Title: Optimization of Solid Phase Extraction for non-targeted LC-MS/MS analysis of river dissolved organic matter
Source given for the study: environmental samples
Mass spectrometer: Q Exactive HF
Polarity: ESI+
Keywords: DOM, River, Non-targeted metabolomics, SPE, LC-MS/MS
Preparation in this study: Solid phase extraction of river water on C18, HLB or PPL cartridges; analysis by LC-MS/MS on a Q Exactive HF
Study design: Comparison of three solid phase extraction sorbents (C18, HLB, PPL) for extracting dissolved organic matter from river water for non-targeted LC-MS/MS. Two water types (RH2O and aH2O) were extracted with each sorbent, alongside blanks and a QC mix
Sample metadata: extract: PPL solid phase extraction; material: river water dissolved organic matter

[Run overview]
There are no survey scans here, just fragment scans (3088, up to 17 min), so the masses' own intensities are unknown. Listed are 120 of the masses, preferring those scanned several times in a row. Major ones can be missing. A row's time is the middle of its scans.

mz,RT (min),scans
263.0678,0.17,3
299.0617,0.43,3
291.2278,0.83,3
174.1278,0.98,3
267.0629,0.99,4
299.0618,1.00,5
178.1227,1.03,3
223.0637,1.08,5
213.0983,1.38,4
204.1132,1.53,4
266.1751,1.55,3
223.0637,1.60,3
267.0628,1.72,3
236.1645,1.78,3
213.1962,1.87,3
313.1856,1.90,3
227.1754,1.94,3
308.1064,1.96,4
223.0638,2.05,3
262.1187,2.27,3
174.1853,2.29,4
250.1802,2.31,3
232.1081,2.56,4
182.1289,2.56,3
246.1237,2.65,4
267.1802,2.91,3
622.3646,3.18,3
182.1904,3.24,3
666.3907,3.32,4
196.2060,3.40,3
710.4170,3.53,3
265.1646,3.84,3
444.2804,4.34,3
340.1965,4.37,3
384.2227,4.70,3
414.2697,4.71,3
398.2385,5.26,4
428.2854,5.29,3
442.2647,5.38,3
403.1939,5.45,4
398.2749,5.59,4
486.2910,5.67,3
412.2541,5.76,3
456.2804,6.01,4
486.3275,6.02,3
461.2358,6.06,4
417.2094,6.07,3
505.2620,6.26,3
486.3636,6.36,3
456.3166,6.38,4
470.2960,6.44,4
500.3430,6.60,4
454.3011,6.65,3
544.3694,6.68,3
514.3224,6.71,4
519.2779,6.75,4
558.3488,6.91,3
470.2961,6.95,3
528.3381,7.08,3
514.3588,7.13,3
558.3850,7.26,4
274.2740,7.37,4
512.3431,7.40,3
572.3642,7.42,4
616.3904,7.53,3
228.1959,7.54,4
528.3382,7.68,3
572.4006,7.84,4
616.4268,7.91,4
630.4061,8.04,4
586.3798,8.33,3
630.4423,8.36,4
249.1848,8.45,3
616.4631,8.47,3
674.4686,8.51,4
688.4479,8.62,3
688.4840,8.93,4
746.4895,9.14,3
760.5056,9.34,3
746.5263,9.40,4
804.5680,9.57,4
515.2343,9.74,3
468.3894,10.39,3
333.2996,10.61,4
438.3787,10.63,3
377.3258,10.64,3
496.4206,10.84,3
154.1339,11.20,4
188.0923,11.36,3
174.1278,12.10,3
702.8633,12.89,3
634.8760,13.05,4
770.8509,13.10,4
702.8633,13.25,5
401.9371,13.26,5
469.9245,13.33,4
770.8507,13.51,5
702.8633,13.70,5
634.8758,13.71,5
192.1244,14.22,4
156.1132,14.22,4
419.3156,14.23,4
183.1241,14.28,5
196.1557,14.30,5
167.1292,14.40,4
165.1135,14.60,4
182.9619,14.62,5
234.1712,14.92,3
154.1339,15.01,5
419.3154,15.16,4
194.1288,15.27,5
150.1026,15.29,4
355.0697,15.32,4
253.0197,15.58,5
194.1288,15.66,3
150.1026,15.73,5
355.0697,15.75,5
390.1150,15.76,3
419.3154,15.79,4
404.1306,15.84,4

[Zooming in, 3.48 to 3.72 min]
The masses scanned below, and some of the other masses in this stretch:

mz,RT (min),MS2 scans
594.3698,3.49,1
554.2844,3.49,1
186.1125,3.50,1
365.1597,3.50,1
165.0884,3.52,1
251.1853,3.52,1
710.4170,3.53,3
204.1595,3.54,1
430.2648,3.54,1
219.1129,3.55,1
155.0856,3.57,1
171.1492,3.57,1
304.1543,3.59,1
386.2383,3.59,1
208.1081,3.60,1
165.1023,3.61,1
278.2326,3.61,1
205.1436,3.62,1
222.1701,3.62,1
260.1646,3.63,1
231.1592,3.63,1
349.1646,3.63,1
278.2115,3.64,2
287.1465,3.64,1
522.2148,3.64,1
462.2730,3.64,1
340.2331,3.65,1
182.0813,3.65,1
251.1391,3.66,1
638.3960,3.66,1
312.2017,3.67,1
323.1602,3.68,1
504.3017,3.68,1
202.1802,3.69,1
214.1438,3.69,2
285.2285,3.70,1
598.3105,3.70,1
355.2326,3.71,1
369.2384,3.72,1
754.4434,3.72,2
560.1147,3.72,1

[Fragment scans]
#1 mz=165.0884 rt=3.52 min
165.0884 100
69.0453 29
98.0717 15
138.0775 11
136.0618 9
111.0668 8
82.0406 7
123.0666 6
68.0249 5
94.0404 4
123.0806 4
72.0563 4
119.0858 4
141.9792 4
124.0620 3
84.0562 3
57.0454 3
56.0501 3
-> Likely formula C6H8N6 ([M+H]+, ion C6H9N6+). (p = 0.87)

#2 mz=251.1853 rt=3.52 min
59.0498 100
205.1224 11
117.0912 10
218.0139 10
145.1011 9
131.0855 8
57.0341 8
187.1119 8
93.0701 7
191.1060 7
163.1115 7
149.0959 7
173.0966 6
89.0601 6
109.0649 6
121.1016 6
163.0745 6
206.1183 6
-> Ion formula probably C12H27O5+. (p = 0.65). Likely class: Organooxygen compounds.
Ranked candidates for C12H26O5 [M+H]+:
  38% Tetrapropylene glycol, CC(O)COC(C)COC(C)COC(C)CO
  4% CC(O)COC(C)COCC(C)OCC(C)O
  58% none of these

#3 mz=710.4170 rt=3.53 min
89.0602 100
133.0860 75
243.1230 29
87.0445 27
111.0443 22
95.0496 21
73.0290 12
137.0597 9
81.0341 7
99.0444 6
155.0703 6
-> Low-mass fragments fit 133.0860 C6H13O3+, 111.0443 C6H7O2+, 95.0496 C6H7O+, 89.0602 C4H9O2+, 87.0445 C4H7O2+. Commonly read as 133.0860 (polyethylene glycol unit), 89.0602 (polyethylene glycol unit), though other structures fit.

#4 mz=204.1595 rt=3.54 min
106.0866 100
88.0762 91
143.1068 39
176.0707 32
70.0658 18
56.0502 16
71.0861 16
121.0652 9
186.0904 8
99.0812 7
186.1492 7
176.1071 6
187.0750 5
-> Likely formula C10H21NO3 ([M+H]+, ion C10H22NO3+). (p = 0.95). Likely class: Fatty Acyls.
Ranked candidates for C10H21NO3 [M+H]+:
  51% N,N-bis(2-hydroxyethyl)hexanamide, CCCCCC(=O)N(CCO)CCO
  49% none of these

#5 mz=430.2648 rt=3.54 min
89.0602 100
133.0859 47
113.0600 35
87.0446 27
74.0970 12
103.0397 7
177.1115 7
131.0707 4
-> Likely formula C18H36O10 ([M+NH4]+, ion C18H40NO10+). (p = 0.94). Likely class: Organooxygen compounds.
Ranked candidates for C18H36O10 [M+NH4]+:
  10% COC(=O)CCOCCOCCOCCOCCOCCOCCOCCO
  6% O=C(O)CCCOCCOCCOCCOCCOCCOCCOCCO (in silico)
  3% CC(=O)C(O)COCCOCCOCCOCCOCCOCCOCCO (in silico)
  81% none of these

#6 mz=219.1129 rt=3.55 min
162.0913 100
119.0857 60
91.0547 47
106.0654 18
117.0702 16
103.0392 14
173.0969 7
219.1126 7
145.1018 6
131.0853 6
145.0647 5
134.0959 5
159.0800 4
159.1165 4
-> Fragments: 162.0913 C10H12NO+, 119.0857 C9H11+, 91.0547 C7H7+. The ion is C12H15N2O2+. (p = 0.94).
Ranked candidates for C12H14N2O2 [M+H]+:
  26% Primidone, CCC1(c2ccccc2)C(O)=NCN=C1O
  74% none of these

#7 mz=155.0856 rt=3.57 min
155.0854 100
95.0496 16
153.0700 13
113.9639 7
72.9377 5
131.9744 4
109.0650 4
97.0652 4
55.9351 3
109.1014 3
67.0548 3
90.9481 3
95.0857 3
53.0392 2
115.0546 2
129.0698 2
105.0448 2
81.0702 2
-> Ion formula probably C12H11+. The call may need more than this one scan.

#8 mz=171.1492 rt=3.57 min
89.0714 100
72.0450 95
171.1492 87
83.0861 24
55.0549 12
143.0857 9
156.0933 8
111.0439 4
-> Likely formula C9H18N2O ([M+H]+, ion C9H19N2O+). (p = 0.89).
Ranked candidates for C9H18N2O [M+H]+:
  23% 3-Cyclohexyl-1,1-dimethylurea, CN(C)C(=O)NC1CCCCC1
  77% none of these

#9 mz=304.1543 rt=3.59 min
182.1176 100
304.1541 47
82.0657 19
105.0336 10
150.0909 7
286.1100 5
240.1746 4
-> [M+H]+ of Cocaine (C17H21NO4); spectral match. COC(=O)C1C(OC(=O)c2ccccc2)CC2CCC1N2C. (Benzenoids / Benzene and substituted derivatives)

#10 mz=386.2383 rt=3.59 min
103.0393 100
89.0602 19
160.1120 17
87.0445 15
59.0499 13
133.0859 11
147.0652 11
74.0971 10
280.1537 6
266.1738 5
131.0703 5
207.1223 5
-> Peaks explained: 160.1120 C11H14N+, 133.0859 C6H13O3+, 103.0393 C4H7O3+, 89.0602 C4H9O2+, 87.0445 C4H7O2+, 59.0499 C3H7O+. Likely formula C16H32O9 ([M+NH4]+, ion C16H36NO9+). (p = 0.90).
Ranked candidates for C16H32O9 [M+NH4]+:
  9% CC(C)(C)OC(=O)COCCOCCOCCOCCOCCOO (in silico)
  4% CCOC(=O)COCCOCCOCCOCCOCCOCCO
  87% none of these

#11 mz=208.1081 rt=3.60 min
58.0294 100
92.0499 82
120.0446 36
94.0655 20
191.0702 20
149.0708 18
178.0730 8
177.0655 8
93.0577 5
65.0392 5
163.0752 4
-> Fragment formulas: 92.0499 C6H6N+, 58.0294 C2H4NO+. Likely formula C10H13N3O2 ([M+H]+, ion C10H14N3O2+). (p = 0.86).
Ranked candidates for C10H13N3O2 [M+H]+:
  12% CNC(=O)C(=O)N(NC)c1ccccc1 (in silico)
  3% 1-(methylamino)-3-(2-oxoethyl)-1-phenylurea, CNN(C(=O)NCC=O)c1ccccc1
  3% CNN(C(=O)N(C)C=O)c1ccccc1 (in silico)
  82% none of these

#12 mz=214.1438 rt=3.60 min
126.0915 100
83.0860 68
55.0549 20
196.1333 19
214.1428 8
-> Assigned product ions: 126.0915 C7H12NO+, 83.0860 C6H11+. The ion is C11H20NO3+. (p = 1.00)

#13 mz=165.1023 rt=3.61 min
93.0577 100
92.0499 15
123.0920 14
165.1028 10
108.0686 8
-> Likely formula C9H12N2O ([M+H]+, ion C9H13N2O+). (p = 1.00). Likely class: Benzene and substituted derivatives.
Ranked candidates for C9H12N2O [M+H]+:
  48% N-methyl-N'-phenylacetohydrazide, CC(=O)N(C)Nc1ccccc1
  52% none of these

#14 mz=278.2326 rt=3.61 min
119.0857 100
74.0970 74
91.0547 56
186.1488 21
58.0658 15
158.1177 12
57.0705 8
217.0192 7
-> Peaks explained: 119.0857 C9H11+, 91.0547 C7H7+, 74.0970 C4H12N+. Ion formula probably C14H32NO4+. (p = 0.71)

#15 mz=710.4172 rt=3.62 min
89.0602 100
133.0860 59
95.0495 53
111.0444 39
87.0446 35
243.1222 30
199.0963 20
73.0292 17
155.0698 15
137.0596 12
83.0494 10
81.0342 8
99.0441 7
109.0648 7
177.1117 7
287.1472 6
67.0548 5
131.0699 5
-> Low-mass fragments fit 133.0860 C6H13O3+, 111.0444 C6H7O2+, 95.0495 C6H7O+, 89.0602 C4H9O2+, 87.0446 C4H7O2+. Commonly read as 133.0860 (polyethylene glycol unit), 89.0602 (polyethylene glycol unit), though other structures fit.

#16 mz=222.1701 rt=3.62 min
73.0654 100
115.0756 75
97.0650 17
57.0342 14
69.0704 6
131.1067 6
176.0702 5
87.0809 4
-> Assigned ions: 131.1067 C7H15O2+, 115.0756 C6H11O2+, 97.0650 C6H9O+, 73.0654 C4H9O+, 69.0704 C5H9+, 57.0342 C3H5O+. Likely formula C10H20O4 ([M+NH4]+, ion C10H24NO4+). (p = 0.98)

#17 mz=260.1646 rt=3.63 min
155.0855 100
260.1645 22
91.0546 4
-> The ion is C16H22NO2+. (p = 0.99)

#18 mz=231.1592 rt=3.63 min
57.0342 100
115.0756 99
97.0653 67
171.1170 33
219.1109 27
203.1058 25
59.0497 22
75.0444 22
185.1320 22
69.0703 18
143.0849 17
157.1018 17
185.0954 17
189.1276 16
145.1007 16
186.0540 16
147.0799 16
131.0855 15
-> Ion formula probably C12H23O4+. The call may need more than this one scan. (p = 0.83)

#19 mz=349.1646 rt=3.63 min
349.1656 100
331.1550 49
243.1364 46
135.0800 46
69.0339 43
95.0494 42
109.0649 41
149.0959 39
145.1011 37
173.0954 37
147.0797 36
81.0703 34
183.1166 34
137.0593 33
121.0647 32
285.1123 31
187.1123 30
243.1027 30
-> Fragment formulas: 331.1550 C19H23O5+, 149.0959 C10H13O+, 135.0800 C9H11O+, 109.0649 C7H9O+, 95.0494 C6H7O+, 69.0339 C4H5O+. Likely formula C19H24O6 ([M+H]+, ion C19H25O6+). (p = 0.87).
Ranked candidates for C19H24O6 [M+H]+:
  21% C=C(C)C1CC=C2C(=O)OC(CC3(C)CC(=O)C(CC(=O)C1)O3)C2O
  10% Eremantholide A, CC1=CC2OC(=O)C3(C)C2C(CC2(C)OC1=CC2=O)OC3(O)C(C)C
  10% Eurycomalactone, CC1=CC(=O)C(O)C2(C)C1CC(=O)C1(C)C3C(=O)OC(C3C)C(O)C12
  7% C=C(C)C1CC(=O)CC2OC(C)(CC2=O)CC2C=C(C(=O)O2)C(O)C1
  5% CC=CC1(O)OC2CC3(C)OC(=CC3=O)C(C)CC3OC(=O)C1(C)C32
  47% none of these

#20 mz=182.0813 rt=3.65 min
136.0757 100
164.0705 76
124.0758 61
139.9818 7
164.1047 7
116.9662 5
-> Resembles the [M+H-H2O]+ spectrum of 3,4-dihydroxyphenylglycol (OCC(O)c1ccc(O)c(O)c1, m/z 153.0546); the precursor differs by +CH3N. That gives C9H12NO3+. Treat the relationship as a lead only.

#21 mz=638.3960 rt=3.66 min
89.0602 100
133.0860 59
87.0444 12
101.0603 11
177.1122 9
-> Fragments: 133.0860 C6H13O3+, 89.0602 C4H9O2+. Likely formula C27H56O15 ([M+NH4]+, ion C27H60NO15+). (p = 0.95). Likely class: Glycerolipids.
Ranked candidates for C27H56O15 [M+NH4]+:
  11% OCCOCCOCCOCCOCCOCCOCCOCCOCCOCCOCCOCOCCOCCO
  10% OCCOCCOCCOCCOCCOCCOCC(O)COCCOCCOCCOCCOCCOCCO (in silico)
  79% none of these

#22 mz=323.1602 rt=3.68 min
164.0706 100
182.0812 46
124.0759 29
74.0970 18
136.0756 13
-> Fragments: 182.0812 C9H12NO3+, 164.0706 C9H10NO2+, 136.0756 C8H10NO+, 124.0759 C7H10NO+, 74.0970 C4H12N+. Ion formula probably C16H23N2O5+. (p = 0.51)

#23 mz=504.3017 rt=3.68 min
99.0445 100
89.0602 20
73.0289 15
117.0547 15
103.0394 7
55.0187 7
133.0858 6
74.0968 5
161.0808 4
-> Likely formula C21H42O12 ([M+NH4]+, ion C21H46NO12+). (p = 0.92). Likely class: Carboxylic acids and derivatives.
Ranked candidates for C21H42O12 [M+NH4]+:
  26% O=C(O)CCOCCOCCOCCOCCOCCOCCOCCOCCOCCO
  7% O=C(CCOCCOCCOCCOCCOCCOCCOCCOCCO)OCCO (in silico)
  67% none of these

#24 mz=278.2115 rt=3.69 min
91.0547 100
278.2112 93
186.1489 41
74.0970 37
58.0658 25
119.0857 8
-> The ion is C17H28NO2+. (p = 0.99).
Ranked candidates for C17H28NO2 [M]+:
  17% C[N+](C)(CCCCCCCC(=O)O)Cc1ccccc1 (in silico)
  83% none of these

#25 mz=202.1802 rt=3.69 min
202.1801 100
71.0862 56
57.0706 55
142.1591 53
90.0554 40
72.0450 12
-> Likely formula C11H23NO2 ([M+H]+, ion C11H24NO2+). (p = 0.99) Likely class: Carboxylic acids and derivatives.

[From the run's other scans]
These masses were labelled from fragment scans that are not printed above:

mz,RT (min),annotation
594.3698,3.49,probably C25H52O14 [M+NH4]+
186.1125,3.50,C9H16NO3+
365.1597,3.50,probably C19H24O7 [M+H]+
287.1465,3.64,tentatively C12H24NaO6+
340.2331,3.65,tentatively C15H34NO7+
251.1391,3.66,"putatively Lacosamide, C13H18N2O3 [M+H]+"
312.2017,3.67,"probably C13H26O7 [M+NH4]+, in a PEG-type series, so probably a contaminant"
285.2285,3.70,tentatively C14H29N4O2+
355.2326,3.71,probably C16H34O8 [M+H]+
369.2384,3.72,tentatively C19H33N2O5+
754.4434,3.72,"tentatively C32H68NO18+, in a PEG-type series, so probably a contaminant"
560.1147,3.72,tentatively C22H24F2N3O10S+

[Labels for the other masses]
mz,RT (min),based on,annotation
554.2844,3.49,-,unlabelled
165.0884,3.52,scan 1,probably C6H8N6 [M+H]+
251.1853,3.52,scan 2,tentatively C12H27O5+
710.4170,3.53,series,"probably an ethoxylated polymer, one of a series 44.026 Da apart in neutral mass"
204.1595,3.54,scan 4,probably C10H21NO3 [M+H]+
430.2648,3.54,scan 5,"probably C18H36O10 [M+NH4]+, in a PEG-type series, so probably a contaminant"
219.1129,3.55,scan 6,C12H15N2O2+
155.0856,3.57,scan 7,tentatively C12H11+
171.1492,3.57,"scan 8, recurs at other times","probably C9H18N2O [M+H]+ (perhaps background, or a peak's tail)"
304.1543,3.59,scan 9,"putatively Cocaine, C17H21NO4 [M+H]+"
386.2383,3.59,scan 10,"probably C16H32O9 [M+NH4]+, in a PEG-type series, so probably a contaminant"
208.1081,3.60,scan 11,probably C10H13N3O2 [M+H]+
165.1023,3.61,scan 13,probably C9H12N2O [M+H]+
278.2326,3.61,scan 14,tentatively C14H32NO4+
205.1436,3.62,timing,probably [M+H]+ of the molecule that gives 222.1701 (C10H20O4)
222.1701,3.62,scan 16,probably C10H20O4 [M+NH4]+
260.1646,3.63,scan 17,C16H22NO2+
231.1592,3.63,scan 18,tentatively C12H23O4+
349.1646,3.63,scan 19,probably C19H24O6 [M+H]+
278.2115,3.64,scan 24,C17H28NO2+
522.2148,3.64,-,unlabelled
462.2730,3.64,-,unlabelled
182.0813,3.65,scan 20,C9H12NO3+
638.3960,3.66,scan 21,probably C27H56O15 [M+NH4]+
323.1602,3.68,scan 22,tentatively C16H23N2O5+
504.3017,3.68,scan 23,probably C21H42O12 [M+NH4]+
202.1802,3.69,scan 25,probably C11H23NO2 [M+H]+
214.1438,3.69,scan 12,C11H20NO3+
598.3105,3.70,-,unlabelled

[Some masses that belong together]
- At 3.62 min, 2 masses probably come from one molecule, C10H20O4: 222.1701 [M+NH4]+ and 205.1436 [M+H]+.